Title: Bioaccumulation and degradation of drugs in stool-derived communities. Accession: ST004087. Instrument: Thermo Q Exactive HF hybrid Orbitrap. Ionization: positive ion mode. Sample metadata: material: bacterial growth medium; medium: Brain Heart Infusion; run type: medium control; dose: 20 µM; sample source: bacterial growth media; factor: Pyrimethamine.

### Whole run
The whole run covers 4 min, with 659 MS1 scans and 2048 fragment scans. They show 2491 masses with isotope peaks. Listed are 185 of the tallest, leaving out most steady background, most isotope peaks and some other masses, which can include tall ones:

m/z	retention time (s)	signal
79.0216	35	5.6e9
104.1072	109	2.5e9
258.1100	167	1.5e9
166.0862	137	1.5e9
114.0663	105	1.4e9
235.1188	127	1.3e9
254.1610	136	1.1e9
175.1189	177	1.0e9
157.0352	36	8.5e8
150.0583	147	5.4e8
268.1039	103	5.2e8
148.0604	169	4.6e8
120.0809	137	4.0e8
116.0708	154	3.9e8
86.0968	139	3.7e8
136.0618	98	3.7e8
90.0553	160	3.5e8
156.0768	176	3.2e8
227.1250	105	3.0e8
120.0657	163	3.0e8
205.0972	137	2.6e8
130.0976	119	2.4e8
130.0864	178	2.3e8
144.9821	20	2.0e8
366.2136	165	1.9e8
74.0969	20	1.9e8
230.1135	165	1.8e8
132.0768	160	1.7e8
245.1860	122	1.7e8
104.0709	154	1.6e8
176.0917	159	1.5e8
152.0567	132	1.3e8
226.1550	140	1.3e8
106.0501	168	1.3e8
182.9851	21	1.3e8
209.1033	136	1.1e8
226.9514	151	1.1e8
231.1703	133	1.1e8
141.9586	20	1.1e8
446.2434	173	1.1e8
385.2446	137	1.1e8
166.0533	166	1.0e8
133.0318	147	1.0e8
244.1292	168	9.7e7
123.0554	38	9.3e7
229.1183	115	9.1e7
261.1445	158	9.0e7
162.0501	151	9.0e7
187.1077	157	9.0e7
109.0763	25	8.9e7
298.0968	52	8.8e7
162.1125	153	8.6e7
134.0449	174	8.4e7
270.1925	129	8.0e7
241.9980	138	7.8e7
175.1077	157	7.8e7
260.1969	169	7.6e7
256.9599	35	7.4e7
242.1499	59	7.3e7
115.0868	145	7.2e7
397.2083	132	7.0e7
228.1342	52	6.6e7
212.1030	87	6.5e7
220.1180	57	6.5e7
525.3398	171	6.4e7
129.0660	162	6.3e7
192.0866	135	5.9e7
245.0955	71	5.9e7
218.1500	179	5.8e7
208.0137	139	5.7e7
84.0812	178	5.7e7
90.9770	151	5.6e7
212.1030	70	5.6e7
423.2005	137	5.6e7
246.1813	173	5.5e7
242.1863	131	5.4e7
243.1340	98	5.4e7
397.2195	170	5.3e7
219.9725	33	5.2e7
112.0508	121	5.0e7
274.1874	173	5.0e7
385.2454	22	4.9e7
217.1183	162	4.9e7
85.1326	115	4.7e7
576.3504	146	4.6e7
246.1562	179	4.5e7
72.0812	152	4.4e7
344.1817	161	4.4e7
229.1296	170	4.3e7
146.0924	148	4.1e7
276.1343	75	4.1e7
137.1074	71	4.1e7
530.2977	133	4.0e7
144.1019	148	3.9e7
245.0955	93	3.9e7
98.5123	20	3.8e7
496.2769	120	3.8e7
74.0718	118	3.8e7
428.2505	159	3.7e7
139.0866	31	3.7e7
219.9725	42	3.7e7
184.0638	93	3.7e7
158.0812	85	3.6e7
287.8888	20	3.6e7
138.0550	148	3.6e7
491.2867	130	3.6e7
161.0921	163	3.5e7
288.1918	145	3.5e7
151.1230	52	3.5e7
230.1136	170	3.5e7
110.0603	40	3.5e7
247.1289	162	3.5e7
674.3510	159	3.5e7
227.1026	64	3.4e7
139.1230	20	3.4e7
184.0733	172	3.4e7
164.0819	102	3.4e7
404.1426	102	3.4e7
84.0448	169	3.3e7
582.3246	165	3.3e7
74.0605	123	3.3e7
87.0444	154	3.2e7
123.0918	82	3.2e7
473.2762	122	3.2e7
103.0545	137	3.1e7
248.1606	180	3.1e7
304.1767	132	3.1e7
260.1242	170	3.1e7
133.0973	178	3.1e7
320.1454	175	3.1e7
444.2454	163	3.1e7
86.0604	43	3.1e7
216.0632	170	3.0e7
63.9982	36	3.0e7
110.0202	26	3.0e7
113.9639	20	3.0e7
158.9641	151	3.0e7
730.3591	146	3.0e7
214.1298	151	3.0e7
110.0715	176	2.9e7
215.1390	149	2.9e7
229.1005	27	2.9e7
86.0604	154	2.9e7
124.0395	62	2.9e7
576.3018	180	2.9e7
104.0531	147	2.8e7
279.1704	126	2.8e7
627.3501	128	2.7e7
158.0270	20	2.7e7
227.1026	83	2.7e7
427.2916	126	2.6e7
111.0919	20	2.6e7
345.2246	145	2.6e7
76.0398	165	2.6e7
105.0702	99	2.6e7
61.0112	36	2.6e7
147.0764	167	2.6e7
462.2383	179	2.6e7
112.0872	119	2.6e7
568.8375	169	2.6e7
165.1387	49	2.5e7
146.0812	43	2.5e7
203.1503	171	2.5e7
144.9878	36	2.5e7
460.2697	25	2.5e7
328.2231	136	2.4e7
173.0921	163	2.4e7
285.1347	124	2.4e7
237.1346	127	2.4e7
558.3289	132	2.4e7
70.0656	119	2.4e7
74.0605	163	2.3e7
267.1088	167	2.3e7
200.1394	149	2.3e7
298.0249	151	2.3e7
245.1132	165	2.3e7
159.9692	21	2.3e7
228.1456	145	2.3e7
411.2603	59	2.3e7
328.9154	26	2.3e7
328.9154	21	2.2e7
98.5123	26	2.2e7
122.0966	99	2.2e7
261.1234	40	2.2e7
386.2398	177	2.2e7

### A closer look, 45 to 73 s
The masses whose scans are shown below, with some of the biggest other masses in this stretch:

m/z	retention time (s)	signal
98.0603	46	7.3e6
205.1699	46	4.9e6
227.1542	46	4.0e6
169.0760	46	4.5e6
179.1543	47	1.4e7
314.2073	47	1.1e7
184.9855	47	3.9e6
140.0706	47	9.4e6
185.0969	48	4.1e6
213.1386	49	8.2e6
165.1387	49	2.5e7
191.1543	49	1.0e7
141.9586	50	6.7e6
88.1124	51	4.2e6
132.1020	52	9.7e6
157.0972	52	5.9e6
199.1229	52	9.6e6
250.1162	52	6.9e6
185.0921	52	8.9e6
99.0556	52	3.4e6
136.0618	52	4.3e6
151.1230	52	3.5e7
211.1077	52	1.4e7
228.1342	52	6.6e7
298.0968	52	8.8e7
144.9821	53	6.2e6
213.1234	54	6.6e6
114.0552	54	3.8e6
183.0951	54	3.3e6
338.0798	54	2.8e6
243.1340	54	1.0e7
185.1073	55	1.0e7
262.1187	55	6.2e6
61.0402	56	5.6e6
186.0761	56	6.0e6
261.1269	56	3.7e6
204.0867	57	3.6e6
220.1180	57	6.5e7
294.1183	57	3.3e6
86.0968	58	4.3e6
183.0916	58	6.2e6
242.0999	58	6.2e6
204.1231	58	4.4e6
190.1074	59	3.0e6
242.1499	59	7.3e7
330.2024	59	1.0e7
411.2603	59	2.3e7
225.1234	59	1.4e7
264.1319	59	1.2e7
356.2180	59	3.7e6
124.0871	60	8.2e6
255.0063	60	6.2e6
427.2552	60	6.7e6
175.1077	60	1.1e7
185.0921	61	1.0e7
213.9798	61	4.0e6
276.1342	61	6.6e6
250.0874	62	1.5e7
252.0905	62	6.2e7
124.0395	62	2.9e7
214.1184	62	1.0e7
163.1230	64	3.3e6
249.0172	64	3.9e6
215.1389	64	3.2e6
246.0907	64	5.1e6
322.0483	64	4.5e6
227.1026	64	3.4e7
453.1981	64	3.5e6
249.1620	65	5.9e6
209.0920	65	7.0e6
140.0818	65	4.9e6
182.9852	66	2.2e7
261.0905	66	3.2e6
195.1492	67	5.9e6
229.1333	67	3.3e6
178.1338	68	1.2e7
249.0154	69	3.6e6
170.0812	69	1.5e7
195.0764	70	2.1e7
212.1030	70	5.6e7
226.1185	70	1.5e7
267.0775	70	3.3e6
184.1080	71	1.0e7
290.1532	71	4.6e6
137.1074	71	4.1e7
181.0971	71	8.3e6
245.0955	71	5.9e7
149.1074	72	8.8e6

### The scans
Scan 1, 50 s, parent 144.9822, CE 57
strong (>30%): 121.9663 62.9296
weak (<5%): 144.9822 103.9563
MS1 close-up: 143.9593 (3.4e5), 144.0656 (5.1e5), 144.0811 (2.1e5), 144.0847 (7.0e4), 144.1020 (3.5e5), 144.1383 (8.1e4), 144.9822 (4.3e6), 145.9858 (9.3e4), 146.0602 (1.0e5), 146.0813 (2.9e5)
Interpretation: Likely inorganic or metal-containing ion.

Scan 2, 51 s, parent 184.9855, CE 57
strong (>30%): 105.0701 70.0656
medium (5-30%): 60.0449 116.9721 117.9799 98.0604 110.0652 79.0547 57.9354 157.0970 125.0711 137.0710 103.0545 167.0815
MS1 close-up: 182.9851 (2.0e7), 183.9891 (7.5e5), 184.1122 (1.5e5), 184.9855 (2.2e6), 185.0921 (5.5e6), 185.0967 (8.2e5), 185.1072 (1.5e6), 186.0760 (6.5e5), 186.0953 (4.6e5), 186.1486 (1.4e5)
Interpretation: Likely inorganic or metal-containing ion. A better scan would help confirm this. The spectrum may be mixed.

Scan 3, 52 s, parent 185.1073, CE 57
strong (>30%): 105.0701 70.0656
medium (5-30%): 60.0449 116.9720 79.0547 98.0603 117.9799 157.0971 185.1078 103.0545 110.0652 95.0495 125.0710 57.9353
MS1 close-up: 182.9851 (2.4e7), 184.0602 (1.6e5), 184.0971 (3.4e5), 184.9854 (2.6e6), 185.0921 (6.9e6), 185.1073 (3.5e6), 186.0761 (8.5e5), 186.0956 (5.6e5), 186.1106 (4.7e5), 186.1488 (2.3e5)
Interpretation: Tentatively 1-[(3-methylphenyl)methyl]pyrazin-1-ium, Cc1cccc(C[n+]2ccncc2)c1 or a related isomer (C12H13N2, [M]+). The spectrum may be mixed.
Peak assignments: 70.0656 = C4H8N+ (C8H5N lost); 79.0547 = C6H7+ (C6H6N2 lost); 103.0545 = C8H7+ (C4H6N2 lost); 105.0701 = C8H9+ (C4H4N2 lost); 185.1078 = precursor
Structure candidates for C12H13N2 [M]+, most likely first: 0.43 1-[(3-methylphenyl)methyl]pyrazin-1-ium, Cc1cccc(C[n+]2ccncc2)c1; 0.14 1-[(4-methylphenyl)methyl]pyrazin-1-ium, Cc1ccc(C[n+]2ccncc2)cc1; 0.07 1-[(2-methylphenyl)methyl]pyrazin-1-ium, Cc1ccccc1C[n+]1ccncc1; 0.04 1-(2-phenylethyl)pyrazin-1-ium, c1ccc(CC[n+]2ccncc2)cc1; 0.32 other

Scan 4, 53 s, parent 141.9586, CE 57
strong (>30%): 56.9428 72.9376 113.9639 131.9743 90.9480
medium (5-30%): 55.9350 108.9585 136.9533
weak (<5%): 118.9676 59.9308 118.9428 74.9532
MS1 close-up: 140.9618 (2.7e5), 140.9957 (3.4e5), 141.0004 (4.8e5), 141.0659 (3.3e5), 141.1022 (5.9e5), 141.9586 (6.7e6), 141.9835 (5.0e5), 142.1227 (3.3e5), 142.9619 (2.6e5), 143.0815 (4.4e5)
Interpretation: Likely inorganic or metal-containing ion.

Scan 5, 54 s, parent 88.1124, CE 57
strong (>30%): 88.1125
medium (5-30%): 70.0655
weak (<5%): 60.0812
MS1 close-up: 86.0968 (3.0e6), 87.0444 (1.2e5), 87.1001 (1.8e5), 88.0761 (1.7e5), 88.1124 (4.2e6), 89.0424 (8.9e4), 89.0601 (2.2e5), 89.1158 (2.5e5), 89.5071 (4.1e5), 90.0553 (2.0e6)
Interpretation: Likely formula C5H13N ([M+H]+, ion C5H14N+).

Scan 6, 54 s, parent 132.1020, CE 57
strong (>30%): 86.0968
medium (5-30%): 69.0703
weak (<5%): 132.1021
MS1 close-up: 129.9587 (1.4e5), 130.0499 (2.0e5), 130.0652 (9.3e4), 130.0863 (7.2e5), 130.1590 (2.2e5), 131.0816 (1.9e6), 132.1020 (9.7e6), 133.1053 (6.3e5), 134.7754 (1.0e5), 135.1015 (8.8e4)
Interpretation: Composition C6H14NO2+; not identified further. Class: Carboxylic acids and derivatives. May be an in-source fragment.
Peak assignments: 69.0703 = C5H9+ (CH5NO2 lost); 86.0968 = C5H12N+ (CH2O2 lost); 132.1021 = precursor

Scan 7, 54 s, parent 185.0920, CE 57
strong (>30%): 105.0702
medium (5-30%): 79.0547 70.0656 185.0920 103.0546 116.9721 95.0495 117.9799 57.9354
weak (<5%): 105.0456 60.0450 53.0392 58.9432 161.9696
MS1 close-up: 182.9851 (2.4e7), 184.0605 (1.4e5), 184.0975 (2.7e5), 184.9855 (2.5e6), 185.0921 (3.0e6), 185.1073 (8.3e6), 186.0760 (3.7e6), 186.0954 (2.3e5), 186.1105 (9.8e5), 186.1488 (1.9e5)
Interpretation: Composition C8H13N2O3+; not identified further. The spectrum may be mixed.

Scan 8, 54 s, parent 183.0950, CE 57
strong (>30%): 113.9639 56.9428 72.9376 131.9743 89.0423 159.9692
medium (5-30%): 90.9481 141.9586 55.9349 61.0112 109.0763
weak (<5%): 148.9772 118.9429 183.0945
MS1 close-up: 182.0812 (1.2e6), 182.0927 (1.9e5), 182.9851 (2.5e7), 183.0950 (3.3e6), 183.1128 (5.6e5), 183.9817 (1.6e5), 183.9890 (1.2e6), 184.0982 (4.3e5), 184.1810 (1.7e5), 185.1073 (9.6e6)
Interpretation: Likely inorganic or metal-containing ion. The spectrum may be mixed.

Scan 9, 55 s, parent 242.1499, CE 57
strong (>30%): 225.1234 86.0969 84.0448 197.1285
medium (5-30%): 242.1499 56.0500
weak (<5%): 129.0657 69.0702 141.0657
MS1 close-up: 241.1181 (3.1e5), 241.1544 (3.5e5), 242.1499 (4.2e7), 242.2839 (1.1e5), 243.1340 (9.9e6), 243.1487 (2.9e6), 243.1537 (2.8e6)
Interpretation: Tentatively CC(C)CC1NC(=O)C(CCC(N)=O)NC1=O or a related isomer (C11H19N3O3, [M+H]+). Class: Carboxylic acids and derivatives.
Peak assignments: 56.0500 = C3H6N+ (C8H14N2O3 lost); 84.0448 = C4H6NO+ (C7H14N2O2 lost); 86.0969 = C5H12N+ (C6H8N2O3 lost); 129.0657 = C5H9N2O2+ (C6H11NO lost); 197.1285 = C10H17N2O2+ (CH3NO lost); 225.1234 = C11H17N2O3+ (NH3 lost); 242.1499 = precursor

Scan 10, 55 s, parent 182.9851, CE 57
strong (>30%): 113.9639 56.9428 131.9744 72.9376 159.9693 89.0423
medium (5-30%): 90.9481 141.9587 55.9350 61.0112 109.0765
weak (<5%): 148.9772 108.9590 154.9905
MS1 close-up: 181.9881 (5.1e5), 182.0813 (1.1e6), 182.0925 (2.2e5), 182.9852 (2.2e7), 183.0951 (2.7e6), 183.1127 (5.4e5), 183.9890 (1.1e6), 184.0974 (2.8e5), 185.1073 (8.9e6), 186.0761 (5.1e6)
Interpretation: Likely inorganic or metal-containing ion.

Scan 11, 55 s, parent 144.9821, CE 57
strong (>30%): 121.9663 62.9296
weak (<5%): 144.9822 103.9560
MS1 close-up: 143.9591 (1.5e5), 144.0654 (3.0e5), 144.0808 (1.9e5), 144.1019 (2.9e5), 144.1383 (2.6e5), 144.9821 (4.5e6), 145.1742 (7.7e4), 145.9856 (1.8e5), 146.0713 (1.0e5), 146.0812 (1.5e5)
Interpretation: Likely inorganic or metal-containing ion.

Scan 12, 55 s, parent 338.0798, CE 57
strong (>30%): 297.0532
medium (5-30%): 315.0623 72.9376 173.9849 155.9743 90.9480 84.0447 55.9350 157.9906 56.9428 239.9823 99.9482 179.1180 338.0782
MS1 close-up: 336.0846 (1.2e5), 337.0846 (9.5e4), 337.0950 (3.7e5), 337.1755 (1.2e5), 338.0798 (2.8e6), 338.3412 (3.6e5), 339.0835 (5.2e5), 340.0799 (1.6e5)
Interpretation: Reads as iron adduct ion (FeC13H20N3O4+).

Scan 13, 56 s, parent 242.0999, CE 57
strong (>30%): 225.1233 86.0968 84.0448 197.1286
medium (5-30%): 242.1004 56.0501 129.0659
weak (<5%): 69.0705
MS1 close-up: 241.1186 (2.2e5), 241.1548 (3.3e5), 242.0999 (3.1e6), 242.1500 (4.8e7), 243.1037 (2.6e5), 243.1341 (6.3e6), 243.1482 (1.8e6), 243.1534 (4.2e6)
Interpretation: Composition C9H17NNaO5+; not identified further. This ion alone may not settle the call. Much of the strong signal is not assigned to this ion. The spectrum may be mixed.

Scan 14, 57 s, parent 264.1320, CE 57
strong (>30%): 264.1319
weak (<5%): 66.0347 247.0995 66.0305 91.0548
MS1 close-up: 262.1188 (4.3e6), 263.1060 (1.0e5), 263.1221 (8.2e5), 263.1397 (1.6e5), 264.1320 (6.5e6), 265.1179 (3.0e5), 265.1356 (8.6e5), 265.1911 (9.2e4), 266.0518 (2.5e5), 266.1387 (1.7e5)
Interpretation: Comes out with scan 9, and together they fit one molecule, C11H19N3O3, as [M+H]+ there and [M+Na]+ here. Tentatively CC(C)CC1NC(=O)C(CCC(N)=O)NC1=O or a related isomer (C11H19N3O3, [M+Na]+). Class: Carboxylic acids and derivatives. This ion alone may not settle the call.
Peak assignments: 66.0347 = C4H4N+ (C7H15N2NaO3 lost); 91.0548 = C7H7+ (C4H12N3NaO3 lost); 264.1319 = precursor

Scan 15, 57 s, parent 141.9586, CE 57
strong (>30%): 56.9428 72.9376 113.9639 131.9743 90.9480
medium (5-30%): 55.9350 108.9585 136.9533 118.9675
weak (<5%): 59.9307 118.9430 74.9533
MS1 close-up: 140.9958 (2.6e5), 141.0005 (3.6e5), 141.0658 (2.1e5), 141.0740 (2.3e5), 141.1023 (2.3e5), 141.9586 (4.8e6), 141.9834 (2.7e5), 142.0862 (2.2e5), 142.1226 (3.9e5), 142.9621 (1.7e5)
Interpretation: Likely inorganic or metal-containing ion.

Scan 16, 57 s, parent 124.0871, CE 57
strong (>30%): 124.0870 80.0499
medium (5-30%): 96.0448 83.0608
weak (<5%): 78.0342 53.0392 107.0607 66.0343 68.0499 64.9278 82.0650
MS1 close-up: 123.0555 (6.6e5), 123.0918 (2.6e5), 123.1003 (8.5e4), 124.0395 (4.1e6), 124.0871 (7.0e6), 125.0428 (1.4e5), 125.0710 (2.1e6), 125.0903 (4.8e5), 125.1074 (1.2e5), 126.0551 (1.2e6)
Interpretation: Composition C6H10N3+; not identified further. A better scan would help confirm this.
Peak assignments: 53.0392 = C4H5+ (C2H5N3 lost); 66.0343 = C4H4N+ (C2H6N2 lost); 68.0499 = C4H6N+ (C2H4N2 lost); 78.0342 = C5H4N+ (CH6N2 lost); 80.0499 = C5H6N+ (CH4N2 lost); 83.0608 = C4H7N2+ (C2H3N lost); 107.0607 = C6H7N2+ (NH3 lost); 124.0870 = precursor

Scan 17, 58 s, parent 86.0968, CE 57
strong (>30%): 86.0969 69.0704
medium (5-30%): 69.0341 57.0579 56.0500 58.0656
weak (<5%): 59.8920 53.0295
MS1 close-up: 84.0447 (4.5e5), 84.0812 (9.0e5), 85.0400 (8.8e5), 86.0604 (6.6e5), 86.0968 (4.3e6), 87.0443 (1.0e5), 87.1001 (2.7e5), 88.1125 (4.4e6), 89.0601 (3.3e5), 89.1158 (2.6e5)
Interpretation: Likely formula C5H11N ([M+H]+, ion C5H12N+).
Peak assignments: 56.0500 = C3H6N+ (C2H6 lost); 58.0656 = C3H8N+ (C2H4 lost); 69.0704 = C5H9+ (NH3 lost); 86.0969 = precursor
Structure candidates for C5H11N [M+H]+, most likely first: 0.15 pentan-2-imine, CCCC(C)=N; 0.10 Piperidine, C1CCNCC1; 0.75 other

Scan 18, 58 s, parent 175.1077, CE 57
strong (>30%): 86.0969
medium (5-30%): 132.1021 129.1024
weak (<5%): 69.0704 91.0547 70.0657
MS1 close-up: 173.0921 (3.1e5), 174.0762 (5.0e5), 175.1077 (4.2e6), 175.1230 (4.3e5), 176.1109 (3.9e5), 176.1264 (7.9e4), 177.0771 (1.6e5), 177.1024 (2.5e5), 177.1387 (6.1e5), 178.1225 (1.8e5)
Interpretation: Tentatively 2-(carbamoylamino)-3-methylpentanoic acid, CCC(C)C(NC(N)=O)C(=O)O or a related isomer (C7H14N2O3, [M+H]+). Class: Carboxylic acids and derivatives.
Peak assignments: 69.0704 = C5H9+ (C2H6N2O3 lost); 86.0969 = C5H12N+ (C2H3NO3 lost); 129.1024 = C6H13N2O+ (CH2O2 lost); 132.1021 = C6H14NO2+ (HNCO lost)
Structure candidates for C7H14N2O3 [M+H]+, most likely first: 0.40 2-(carbamoylamino)-3-methylpentanoic acid, CCC(C)C(NC(N)=O)C(=O)O; 0.04 CC(C)CC(NC(N)=O)C(=O)O; 0.56 other

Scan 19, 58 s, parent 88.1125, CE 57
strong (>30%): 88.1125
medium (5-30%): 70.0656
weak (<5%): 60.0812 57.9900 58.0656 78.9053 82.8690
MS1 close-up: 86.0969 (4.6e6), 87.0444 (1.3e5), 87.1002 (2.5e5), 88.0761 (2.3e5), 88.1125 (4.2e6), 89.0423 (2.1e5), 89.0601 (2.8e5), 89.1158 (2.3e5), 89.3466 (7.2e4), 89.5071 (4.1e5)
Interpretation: Likely formula C5H13N ([M+H]+, ion C5H14N+).

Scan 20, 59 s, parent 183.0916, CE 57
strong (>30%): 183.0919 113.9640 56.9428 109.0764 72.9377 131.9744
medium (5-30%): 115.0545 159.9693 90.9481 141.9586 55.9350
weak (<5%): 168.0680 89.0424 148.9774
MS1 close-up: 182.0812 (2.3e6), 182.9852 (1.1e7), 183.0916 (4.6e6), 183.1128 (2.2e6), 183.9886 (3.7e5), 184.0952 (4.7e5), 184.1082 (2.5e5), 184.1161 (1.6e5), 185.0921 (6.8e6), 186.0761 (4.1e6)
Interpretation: Tentative composition C12H11N2+. Much of the strong signal is not assigned to this ion. The spectrum may be mixed.

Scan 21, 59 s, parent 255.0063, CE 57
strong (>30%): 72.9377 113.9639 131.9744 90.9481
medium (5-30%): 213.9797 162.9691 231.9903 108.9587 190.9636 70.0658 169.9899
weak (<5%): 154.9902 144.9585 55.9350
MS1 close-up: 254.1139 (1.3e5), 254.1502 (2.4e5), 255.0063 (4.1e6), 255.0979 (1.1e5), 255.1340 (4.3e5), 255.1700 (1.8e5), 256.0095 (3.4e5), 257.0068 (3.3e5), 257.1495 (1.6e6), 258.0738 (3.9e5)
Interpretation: Likely inorganic or metal-containing ion.

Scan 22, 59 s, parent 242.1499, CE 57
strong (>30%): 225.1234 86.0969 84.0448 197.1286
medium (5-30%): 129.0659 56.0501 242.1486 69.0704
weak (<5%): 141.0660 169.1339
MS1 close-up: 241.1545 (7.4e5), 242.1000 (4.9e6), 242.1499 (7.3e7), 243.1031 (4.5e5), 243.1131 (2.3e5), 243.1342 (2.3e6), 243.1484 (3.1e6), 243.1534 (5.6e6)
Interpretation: Tentatively CC(C)CC1NC(=O)C(CCC(N)=O)NC1=O or a related isomer (C11H19N3O3, [M+H]+). Class: Carboxylic acids and derivatives.
Peak assignments: 56.0501 = C3H6N+ (C8H14N2O3 lost); 69.0704 = C5H9+ (C6H11N3O3 lost); 84.0448 = C4H6NO+ (C7H14N2O2 lost); 86.0969 = C5H12N+ (C6H8N2O3 lost); 129.0659 = C5H9N2O2+ (C6H11NO lost); 197.1286 = C10H17N2O2+ (CH3NO lost); 225.1234 = C11H17N2O3+ (NH3 lost); 242.1486 = precursor

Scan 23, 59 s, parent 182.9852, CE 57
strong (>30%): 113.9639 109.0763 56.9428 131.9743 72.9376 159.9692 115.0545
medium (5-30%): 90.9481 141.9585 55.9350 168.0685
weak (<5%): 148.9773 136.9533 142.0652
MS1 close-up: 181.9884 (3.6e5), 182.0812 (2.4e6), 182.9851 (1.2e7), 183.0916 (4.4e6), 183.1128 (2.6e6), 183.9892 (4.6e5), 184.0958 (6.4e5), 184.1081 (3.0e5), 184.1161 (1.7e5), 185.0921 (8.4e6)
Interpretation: Likely inorganic or metal-containing ion.

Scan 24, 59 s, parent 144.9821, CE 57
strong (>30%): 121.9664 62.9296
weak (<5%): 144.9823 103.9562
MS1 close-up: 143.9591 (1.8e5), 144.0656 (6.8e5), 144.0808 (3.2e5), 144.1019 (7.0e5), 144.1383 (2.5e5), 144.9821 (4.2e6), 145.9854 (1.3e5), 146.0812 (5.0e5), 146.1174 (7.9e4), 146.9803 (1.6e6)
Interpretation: Likely inorganic or metal-containing ion.

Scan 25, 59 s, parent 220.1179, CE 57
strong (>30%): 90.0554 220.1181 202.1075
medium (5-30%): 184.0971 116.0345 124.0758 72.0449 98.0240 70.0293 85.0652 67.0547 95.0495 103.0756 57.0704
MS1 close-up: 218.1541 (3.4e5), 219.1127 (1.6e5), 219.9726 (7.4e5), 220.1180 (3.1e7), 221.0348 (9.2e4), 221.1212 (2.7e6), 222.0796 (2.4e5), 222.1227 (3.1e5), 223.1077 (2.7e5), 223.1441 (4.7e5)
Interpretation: C9H17NO5, seen as [M+H]+. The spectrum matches pantothenic acid, OC(C(=O)NCCC(=O)O)C(C)(C)CO (MSI level 2). (Organic oxygen compounds > Organooxygen compounds).
Peak assignments: 57.0704 = C4H9+ (C5H9NO5 lost); 67.0547 = C5H7+ (C4H11NO5 lost); 70.0293 = C3H4NO+ (C6H14O4 lost); 72.0449 = C3H6NO+ (C6H12O4 lost); 85.0652 = C5H9O+ (C4H9NO4 lost); 90.0554 = C3H8NO2+ (C6H10O3 lost); 95.0495 = C6H7O+; 98.0240 = C4H4NO2+; 103.0756 = C5H11O2+ from *C(O)C(C)(C)CO; 116.0345 = C4H6NO3+ from *C(=O)NCCC(=O)O; 124.0758 = C7H10NO+; 184.0971 = C9H14NO3+ (2 H2O lost); 202.1075 = C9H16NO4+ (H2O lost); 220.1181 = precursor

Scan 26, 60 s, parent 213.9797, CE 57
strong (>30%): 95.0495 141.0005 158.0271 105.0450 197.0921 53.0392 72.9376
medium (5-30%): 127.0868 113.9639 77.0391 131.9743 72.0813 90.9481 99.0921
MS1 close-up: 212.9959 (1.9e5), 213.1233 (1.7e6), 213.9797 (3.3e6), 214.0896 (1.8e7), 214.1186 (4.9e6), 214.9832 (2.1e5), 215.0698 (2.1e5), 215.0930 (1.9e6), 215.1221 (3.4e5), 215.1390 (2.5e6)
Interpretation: No confident match or formula. The spectrum may be mixed.

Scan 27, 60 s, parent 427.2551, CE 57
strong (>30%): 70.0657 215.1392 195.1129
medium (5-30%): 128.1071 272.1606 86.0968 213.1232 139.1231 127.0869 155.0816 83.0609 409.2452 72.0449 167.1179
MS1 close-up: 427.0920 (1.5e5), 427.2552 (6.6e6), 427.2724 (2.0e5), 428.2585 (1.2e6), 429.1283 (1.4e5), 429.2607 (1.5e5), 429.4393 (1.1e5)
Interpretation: Likely formula C20H34N4O6 ([M+H]+, ion C20H35N4O6+). Class: Polypeptides.
Peak assignments: 70.0657 = C4H8N+; 72.0449 = C3H6NO+; 83.0609 = C4H7N2+; 86.0968 = C5H12N+; 127.0869 = C6H11N2O+; 128.1071 = C7H14NO+; 139.1231 = C8H15N2+; 155.0816 = C7H11N2O2+; 167.1179 = C9H15N2O+; 195.1129 = C10H15N2O2+; 213.1232 = C10H17N2O3+; 215.1392 = C10H19N2O3+; 272.1606 = C12H22N3O4+ (C8H13NO2 lost); 409.2452 = C20H33N4O5+ (H2O lost)
Structure candidates for C20H34N4O6 [M+H]+, most likely first: 0.12 CC(=O)NC(CC(C)C)C(=O)NCC(=O)N1CCCC1C(=O)NC(C(=O)O)C(C)C (in silico); 0.88 other

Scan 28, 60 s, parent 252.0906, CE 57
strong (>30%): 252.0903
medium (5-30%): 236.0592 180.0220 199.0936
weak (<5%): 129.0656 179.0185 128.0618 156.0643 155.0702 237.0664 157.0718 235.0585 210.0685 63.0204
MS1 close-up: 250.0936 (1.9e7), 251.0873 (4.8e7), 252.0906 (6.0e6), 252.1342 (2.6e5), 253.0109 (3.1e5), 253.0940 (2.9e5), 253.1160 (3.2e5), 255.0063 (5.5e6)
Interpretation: Tentative composition C10H12N5O3+. The selected precursor is its M+2 isotope peak.

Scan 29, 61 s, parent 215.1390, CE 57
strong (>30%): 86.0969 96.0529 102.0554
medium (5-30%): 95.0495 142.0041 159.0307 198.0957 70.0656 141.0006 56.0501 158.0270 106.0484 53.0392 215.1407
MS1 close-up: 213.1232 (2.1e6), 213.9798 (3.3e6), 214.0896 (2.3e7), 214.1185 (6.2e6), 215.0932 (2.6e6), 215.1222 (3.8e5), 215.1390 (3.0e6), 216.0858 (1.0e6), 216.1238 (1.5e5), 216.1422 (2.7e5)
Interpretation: Likely formula C10H18N2O3 ([M+H]+, ion C10H19N2O3+).
Peak assignments: 53.0392 = C4H5+ (C6H14N2O3 lost); 56.0501 = C3H6N+ (C7H13NO3 lost); 70.0656 = C4H8N+ (C6H11NO3 lost); 86.0969 = C5H12N+ (C5H7NO3 lost); 95.0495 = C6H7O+ (C4H12N2O2 lost); 102.0554 = C4H8NO2+ (C6H11NO lost); 215.1407 = precursor

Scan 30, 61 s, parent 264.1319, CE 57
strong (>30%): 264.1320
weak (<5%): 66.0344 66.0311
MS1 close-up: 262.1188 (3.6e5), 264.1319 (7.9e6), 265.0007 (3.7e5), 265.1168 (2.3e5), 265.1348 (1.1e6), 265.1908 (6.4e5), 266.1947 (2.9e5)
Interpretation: Comes out with scan 9, and the two masses fit one molecule, C11H19N3O3, as [M+H]+ there and [M+Na]+ here. Tentatively CC(C)CC1NC(=O)C(CCC(N)=O)NC1=O or a related isomer (C11H19N3O3, [M+Na]+). This ion alone may not settle the call.
Peak assignments: 66.0311 = C2H5NNa+ (C9H14N2O3 lost); 66.0344 = C4H4N+ (C7H15N2NaO3 lost); 264.1320 = precursor

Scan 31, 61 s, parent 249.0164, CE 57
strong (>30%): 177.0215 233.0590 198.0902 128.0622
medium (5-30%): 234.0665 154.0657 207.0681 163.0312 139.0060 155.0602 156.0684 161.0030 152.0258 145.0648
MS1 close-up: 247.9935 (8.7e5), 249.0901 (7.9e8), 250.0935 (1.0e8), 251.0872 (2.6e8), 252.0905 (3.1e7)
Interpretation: Unassigned. The spectrum may be mixed.

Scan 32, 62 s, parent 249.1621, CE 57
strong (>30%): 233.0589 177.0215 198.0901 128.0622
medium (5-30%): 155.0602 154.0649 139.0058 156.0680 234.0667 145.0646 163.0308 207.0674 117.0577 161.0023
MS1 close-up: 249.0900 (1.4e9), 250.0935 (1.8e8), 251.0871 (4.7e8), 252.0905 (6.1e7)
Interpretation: No annotation. The spectrum may be mixed.

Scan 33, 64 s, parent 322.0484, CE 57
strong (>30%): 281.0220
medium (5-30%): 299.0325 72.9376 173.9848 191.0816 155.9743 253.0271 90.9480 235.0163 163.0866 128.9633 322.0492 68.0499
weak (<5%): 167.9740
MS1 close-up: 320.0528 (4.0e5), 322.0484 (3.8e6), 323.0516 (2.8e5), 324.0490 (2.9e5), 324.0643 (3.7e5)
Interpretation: Reads as iron adduct ion (FeC12H16N3O4+).

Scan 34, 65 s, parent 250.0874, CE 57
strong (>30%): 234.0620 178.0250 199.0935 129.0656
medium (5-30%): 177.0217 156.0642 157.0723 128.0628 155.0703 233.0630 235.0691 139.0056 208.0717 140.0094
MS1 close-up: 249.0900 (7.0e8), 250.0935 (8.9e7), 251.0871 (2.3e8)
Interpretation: By mass alone: 155.0703 C8H11O3+. The spectrum may be mixed.

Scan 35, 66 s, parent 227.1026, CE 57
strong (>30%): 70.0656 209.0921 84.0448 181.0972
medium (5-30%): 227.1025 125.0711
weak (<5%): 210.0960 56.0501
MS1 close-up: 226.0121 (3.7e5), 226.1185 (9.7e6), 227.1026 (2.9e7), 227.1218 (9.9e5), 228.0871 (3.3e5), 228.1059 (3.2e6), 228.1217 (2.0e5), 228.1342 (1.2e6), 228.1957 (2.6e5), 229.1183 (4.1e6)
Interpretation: Tentatively Cyclo(Pro-Glu), O=C(O)CCC1NC(=O)C2CCCN2C1=O or a related isomer (C10H14N2O4, [M+H]+). Class: Carboxylic acids and derivatives.
Peak assignments: 70.0656 = C4H8N+ (C6H7NO4 lost); 84.0448 = C4H6NO+ (C6H9NO3 lost); 125.0711 = C6H9N2O+ (C4H6O3 lost); 181.0972 = C9H13N2O2+ (CH2O2 lost); 209.0921 = C10H13N2O3+ (H2O lost); 227.1025 = precursor

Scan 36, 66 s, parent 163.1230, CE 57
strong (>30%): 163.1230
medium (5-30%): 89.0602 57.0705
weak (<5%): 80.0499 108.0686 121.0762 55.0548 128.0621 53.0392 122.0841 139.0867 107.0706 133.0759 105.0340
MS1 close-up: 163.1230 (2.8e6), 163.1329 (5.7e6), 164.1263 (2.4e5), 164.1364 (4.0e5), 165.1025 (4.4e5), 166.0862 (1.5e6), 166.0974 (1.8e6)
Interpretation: Composition C10H15N2+; not identified further. Class: Diazines. The spectrum may be mixed.
Peak assignments: 53.0392 = C4H5+ (C6H10N2 lost); 55.0548 = C4H7+ (C6H8N2 lost); 57.0705 = C4H9+ (C6H6N2 lost); 80.0499 = C5H6N+ (C5H9N lost); 108.0686 = C6H8N2+•; 121.0762 = C7H9N2+ (C3H6 lost); 122.0841 = C7H10N2+•; 133.0759 = C8H9N2+ (C2H6 lost); 163.1230 = precursor
Structure candidates for C10H14N2 [M+H]+, most likely first: 0.05 CC(C)=Cc1nc(C)cnc1C (in silico); 0.04 3,5-dimethyl-2-(2-methylprop-1-enyl)pyrazine, CC(C)=Cc1ncc(C)nc1C; 0.03 CC(C)=Cc1cnc(C)c(C)n1 (in silico); 0.88 other

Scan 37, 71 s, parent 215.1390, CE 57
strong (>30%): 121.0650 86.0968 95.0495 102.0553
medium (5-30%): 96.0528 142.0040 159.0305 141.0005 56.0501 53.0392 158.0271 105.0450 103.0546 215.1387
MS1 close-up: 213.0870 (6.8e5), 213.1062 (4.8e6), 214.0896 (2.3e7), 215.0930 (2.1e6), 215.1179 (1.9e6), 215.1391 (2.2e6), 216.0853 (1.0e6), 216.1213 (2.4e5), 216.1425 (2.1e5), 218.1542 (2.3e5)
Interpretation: Likely formula C10H18N2O3 ([M+H]+, ion C10H19N2O3+). A better scan would help confirm this. The spectrum may be mixed.
Peak assignments: 53.0392 = C4H5+ (C6H14N2O3 lost); 56.0501 = C3H6N+ (C7H13NO3 lost); 86.0968 = C5H12N+ (C5H7NO3 lost); 95.0495 = C6H7O+ (C4H12N2O2 lost); 102.0553 = C4H8NO2+ (C6H11NO lost); 103.0546 = C8H7+; 105.0450 = C6H5N2+; 121.0650 = C8H9O+; 215.1387 = precursor

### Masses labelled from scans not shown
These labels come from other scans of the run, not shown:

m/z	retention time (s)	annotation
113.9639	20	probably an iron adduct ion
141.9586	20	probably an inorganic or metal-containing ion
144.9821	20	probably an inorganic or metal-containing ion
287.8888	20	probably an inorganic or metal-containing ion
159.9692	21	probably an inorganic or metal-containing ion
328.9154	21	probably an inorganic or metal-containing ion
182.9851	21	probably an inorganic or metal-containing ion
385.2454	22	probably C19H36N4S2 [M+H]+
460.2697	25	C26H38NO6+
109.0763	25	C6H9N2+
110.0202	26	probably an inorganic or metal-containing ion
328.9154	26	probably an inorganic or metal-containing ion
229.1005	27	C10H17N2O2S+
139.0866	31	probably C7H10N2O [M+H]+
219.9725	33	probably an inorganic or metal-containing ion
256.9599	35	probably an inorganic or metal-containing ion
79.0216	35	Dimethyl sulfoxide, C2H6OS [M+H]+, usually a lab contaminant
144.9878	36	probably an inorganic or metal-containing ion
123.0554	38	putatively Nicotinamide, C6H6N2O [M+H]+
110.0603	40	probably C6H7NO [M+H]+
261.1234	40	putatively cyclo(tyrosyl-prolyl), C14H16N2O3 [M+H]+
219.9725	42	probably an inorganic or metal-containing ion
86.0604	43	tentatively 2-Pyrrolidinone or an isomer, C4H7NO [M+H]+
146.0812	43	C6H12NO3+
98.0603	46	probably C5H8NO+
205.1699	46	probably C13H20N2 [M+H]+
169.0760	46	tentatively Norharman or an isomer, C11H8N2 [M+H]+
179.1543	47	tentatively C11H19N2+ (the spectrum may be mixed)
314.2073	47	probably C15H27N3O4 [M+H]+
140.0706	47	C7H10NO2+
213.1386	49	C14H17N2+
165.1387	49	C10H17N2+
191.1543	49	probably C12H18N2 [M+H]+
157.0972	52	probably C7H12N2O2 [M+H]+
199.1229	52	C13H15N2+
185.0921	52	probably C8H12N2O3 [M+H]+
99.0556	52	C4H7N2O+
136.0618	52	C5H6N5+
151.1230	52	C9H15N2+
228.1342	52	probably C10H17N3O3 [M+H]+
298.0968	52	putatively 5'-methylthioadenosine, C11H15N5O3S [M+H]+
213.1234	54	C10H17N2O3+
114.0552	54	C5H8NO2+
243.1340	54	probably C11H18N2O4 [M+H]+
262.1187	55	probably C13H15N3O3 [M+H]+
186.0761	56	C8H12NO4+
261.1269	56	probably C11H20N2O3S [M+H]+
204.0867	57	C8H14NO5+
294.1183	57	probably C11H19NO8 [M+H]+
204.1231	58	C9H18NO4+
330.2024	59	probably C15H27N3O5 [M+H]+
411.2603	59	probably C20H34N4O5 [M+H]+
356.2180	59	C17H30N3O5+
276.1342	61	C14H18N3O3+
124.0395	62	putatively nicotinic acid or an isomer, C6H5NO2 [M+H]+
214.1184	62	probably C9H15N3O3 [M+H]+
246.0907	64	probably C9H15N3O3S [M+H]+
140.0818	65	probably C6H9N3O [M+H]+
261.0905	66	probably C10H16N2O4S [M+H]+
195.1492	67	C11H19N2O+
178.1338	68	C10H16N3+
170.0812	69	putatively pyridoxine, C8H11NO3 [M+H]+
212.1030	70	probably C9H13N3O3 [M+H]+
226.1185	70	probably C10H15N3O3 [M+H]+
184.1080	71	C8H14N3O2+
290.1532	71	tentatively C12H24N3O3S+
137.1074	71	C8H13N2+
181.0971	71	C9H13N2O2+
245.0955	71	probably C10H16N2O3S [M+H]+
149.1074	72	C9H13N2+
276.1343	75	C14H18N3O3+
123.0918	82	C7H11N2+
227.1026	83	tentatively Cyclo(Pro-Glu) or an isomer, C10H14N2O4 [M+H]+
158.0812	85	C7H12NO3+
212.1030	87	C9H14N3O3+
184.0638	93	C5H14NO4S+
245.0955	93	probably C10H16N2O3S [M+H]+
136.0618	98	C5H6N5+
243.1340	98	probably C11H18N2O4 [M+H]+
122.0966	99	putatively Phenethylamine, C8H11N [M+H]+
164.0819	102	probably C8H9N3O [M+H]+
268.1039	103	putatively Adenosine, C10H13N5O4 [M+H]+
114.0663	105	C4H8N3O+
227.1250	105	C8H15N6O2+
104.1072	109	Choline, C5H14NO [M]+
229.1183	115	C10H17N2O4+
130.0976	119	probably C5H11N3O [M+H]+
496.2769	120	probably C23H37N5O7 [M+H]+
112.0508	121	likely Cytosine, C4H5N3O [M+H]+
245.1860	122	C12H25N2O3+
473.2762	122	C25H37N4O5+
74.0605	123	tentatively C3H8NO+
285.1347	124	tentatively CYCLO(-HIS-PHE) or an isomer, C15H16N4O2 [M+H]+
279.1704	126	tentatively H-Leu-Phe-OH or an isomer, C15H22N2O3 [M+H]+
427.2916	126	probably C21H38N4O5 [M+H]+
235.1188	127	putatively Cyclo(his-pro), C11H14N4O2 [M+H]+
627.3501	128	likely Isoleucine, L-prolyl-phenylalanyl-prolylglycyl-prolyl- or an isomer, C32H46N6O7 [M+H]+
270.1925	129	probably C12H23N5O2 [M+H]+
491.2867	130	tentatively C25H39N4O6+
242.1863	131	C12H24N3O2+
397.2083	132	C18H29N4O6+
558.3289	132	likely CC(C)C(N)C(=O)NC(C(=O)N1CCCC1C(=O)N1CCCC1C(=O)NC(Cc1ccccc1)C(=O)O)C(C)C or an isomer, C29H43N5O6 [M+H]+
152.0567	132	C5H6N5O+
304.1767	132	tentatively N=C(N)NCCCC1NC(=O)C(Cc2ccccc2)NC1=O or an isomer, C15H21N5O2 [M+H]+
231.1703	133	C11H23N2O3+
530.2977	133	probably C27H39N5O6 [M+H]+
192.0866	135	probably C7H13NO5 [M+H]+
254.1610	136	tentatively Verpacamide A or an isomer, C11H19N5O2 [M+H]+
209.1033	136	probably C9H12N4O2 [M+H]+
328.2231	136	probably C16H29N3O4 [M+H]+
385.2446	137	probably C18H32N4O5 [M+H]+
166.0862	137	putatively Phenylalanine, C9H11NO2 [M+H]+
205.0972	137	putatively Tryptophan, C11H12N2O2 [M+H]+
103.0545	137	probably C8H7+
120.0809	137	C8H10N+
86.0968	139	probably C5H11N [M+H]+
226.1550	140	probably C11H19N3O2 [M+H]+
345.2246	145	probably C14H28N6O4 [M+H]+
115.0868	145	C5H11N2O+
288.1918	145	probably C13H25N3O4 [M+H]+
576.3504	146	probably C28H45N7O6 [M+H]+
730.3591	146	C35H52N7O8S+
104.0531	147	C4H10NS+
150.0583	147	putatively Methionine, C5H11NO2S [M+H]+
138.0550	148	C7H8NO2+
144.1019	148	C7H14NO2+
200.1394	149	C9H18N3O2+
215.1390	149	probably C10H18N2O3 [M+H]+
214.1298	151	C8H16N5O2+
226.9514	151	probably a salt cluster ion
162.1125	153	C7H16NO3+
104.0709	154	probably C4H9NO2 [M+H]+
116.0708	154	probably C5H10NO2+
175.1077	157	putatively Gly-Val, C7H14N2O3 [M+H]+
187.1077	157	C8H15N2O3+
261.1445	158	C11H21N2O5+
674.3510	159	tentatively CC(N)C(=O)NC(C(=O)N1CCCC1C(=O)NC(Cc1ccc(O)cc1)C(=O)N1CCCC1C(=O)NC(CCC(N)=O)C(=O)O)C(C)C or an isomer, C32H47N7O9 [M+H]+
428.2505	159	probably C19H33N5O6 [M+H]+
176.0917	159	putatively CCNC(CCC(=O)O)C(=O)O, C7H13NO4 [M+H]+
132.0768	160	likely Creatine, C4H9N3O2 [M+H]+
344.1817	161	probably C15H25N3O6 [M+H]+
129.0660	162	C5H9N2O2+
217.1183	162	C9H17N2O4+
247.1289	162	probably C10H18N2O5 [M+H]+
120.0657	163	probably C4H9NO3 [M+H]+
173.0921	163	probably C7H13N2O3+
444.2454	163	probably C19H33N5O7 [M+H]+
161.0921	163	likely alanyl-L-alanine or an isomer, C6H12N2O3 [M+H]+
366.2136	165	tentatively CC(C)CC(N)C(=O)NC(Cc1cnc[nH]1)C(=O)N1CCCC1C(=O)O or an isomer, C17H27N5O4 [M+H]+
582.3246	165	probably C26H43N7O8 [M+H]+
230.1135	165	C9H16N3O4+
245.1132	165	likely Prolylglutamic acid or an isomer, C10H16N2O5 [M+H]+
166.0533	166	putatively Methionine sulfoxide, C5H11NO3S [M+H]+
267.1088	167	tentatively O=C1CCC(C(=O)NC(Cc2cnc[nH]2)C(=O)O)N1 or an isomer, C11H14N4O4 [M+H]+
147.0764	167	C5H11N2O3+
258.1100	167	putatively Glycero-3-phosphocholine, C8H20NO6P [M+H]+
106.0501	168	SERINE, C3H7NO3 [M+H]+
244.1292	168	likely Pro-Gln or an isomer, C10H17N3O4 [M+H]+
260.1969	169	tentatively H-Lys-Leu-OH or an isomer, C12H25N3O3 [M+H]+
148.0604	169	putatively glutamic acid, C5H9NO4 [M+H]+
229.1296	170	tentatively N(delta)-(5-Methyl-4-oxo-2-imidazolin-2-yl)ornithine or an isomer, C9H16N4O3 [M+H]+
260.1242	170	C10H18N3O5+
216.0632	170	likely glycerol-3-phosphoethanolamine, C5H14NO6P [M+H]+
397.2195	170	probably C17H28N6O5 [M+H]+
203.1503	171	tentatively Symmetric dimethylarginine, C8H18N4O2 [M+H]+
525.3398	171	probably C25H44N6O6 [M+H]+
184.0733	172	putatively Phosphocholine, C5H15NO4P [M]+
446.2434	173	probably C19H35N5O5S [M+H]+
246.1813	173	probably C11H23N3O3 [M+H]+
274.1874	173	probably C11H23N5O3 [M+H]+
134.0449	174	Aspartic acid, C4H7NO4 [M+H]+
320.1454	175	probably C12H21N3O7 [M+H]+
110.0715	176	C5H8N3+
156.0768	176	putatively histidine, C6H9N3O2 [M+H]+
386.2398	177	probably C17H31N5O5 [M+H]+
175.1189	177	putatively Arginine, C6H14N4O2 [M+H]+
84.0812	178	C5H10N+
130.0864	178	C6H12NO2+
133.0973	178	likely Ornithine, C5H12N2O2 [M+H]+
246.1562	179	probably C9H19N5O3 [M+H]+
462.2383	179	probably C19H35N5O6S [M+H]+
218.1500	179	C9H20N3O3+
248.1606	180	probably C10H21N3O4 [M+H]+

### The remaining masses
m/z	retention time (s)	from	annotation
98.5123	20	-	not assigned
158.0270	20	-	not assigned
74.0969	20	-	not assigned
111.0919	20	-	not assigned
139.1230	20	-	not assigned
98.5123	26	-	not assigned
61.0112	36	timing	probably [M+H-H2O]+ of the molecule that gives 79.0216 (Dimethyl sulfoxide), usually a lab contaminant
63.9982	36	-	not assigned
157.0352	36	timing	probably [2M+H]+ of the molecule that gives 79.0216 (Dimethyl sulfoxide), usually a lab contaminant
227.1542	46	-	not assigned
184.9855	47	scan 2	probably an inorganic or metal-containing ion
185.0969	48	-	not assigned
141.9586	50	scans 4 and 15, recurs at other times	probably an inorganic or metal-containing ion (perhaps background, or a peak's tail)
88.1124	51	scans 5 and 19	probably C5H13N [M+H]+
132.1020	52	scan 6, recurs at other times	C6H14NO2+ (perhaps background, or a peak's tail)
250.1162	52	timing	probably [M+Na]+ of the molecule that gives 228.1342 (C10H17N3O3)
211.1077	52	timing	probably [M+H-NH3]+ of the molecule that gives 228.1342 (C10H17N3O3)
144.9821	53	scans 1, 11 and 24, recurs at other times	probably an inorganic or metal-containing ion (perhaps background, or a peak's tail)
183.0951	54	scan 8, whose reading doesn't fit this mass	not assigned
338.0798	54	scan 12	probably an iron adduct ion
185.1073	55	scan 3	tentatively 1-[(3-methylphenyl)methyl]pyrazin-1-ium or an isomer, C12H13N2 [M]+ (the spectrum may be mixed)
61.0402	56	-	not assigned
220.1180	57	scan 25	putatively pantothenic acid, C9H17NO5 [M+H]+
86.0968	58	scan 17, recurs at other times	probably C5H11N [M+H]+ (perhaps background, or a peak's tail)
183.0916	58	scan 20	tentatively C12H11N2+ (the spectrum may be mixed)
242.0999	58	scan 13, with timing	probably [M+Na]+ of the molecule that gives 220.1180 (putatively pantothenic acid)
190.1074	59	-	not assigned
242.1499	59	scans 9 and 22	tentatively CC(C)CC1NC(=O)C(CCC(N)=O)NC1=O or an isomer, C11H19N3O3 [M+H]+
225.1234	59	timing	probably [M+H-NH3]+ of the molecule that gives 242.1499 (tentatively CC(C)CC1NC(=O)C(CCC(N)=O)NC1=O or an isomer)
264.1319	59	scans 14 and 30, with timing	probably [M+Na]+ of the molecule that gives 242.1499 (tentatively CC(C)CC1NC(=O)C(CCC(N)=O)NC1=O or an isomer)
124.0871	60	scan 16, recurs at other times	probably C6H10N3+ (perhaps background, or a peak's tail)
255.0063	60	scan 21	probably an inorganic or metal-containing ion
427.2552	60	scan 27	probably C20H34N4O6 [M+H]+
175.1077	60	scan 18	tentatively 2-(carbamoylamino)-3-methylpentanoic acid or an isomer, C7H14N2O3 [M+H]+
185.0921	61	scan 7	probably C8H13N2O3+ (the spectrum may be mixed)
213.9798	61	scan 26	not assigned
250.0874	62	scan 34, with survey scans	probably an isotope peak of 249.0901
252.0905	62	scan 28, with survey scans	probably an isotope peak of 249.0901
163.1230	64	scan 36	C10H15N2+ (the spectrum may be mixed)
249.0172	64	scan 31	not assigned
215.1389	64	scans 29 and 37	probably C10H18N2O3 [M+H]+
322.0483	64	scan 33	probably an iron adduct ion
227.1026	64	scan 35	tentatively Cyclo(Pro-Glu) or an isomer, C10H14N2O4 [M+H]+
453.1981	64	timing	probably [2M+H]+ of the molecule that gives 227.1026 (tentatively Cyclo(Pro-Glu) or an isomer)
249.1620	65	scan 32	not assigned
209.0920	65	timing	probably [M+H-H2O]+ of the molecule that gives 227.1026 (tentatively Cyclo(Pro-Glu) or an isomer)
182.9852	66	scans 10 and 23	probably an inorganic or metal-containing ion
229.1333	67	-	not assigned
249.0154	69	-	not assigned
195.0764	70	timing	probably [M+H-NH3]+ of the molecule that gives 212.1030 (C9H13N3O3)
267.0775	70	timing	probably [M+Na]+ of the molecule that gives 245.0955 (C10H16N2O3S)
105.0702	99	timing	probably [M+H-NH3]+ of the molecule that gives 122.0966 (putatively Phenethylamine)
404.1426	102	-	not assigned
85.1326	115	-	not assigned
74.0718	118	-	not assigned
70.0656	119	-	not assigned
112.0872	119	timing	probably [M+H-H2O]+ of the molecule that gives 130.0976 (C5H11N3O)
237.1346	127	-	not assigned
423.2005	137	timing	probably [M+K]+ of the molecule that gives 385.2446 (C18H32N4O5)
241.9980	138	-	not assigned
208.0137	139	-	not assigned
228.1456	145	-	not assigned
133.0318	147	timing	probably [M+H-NH3]+ of the molecule that gives 150.0583 (putatively Methionine)
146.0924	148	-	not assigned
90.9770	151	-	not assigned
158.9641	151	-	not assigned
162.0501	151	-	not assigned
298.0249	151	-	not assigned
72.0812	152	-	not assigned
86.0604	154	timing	probably [M+H-H2O]+ of the molecule that gives 104.0709 (C4H9NO2)
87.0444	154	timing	probably [M+H-NH3]+ of the molecule that gives 104.0709 (C4H9NO2)
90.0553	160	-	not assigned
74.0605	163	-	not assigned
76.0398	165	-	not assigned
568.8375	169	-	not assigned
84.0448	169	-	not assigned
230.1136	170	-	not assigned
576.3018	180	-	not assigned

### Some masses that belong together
- At 35 s, 3 masses probably come from one molecule, Dimethyl sulfoxide (C2H6OS), usually a lab contaminant: 79.0216 [M+H]+, 61.0112 [M+H-H2O]+ and 157.0352 [2M+H]+.
- At 52 s, 3 masses probably come from one molecule, C10H17N3O3: 228.1342 [M+H]+, 250.1162 [M+Na]+ and 211.1077 [M+H-NH3]+.
- At 57 s, 2 masses probably come from one molecule, putatively pantothenic acid (C9H17NO5): 220.1180 [M+H]+ and 242.0999 [M+Na]+.
- At 59 s, 3 masses probably come from one molecule, tentatively CC(C)CC1NC(=O)C(CCC(N)=O)NC1=O or an isomer (C11H19N3O3): 242.1499 [M+H]+, 264.1319 [M+Na]+ and 225.1234 [M+H-NH3]+.
- At 64 s, 3 masses probably come from one molecule, tentatively Cyclo(Pro-Glu) or an isomer (C10H14N2O4): 227.1026 [M+H]+, 209.0920 [M+H-H2O]+ and 453.1981 [2M+H]+.
- At 70 s, 2 masses probably come from one molecule, C9H13N3O3: 212.1030 [M+H]+ and 195.0764 [M+H-NH3]+.
- At 71 s, 2 masses probably come from one molecule, C10H16N2O3S: 245.0955 [M+H]+ and 267.0775 [M+Na]+.
- At 99 s, 2 masses probably come from one molecule, putatively Phenethylamine (C8H11N): 122.0966 [M+H]+ and 105.0702 [M+H-NH3]+.
- At 119 s, 2 masses probably come from one molecule, C5H11N3O: 130.0976 [M+H]+ and 112.0872 [M+H-H2O]+.
- At 137 s, 2 masses probably come from one molecule, C18H32N4O5: 385.2446 [M+H]+ and 423.2005 [M+K]+.
- At 147 s, 2 masses probably come from one molecule, putatively Methionine (C5H11NO2S): 150.0583 [M+H]+ and 133.0318 [M+H-NH3]+.
- At 154 s, 3 masses probably come from one molecule, C4H9NO2: 104.0709 [M+H]+, 86.0604 [M+H-H2O]+ and 87.0444 [M+H-NH3]+.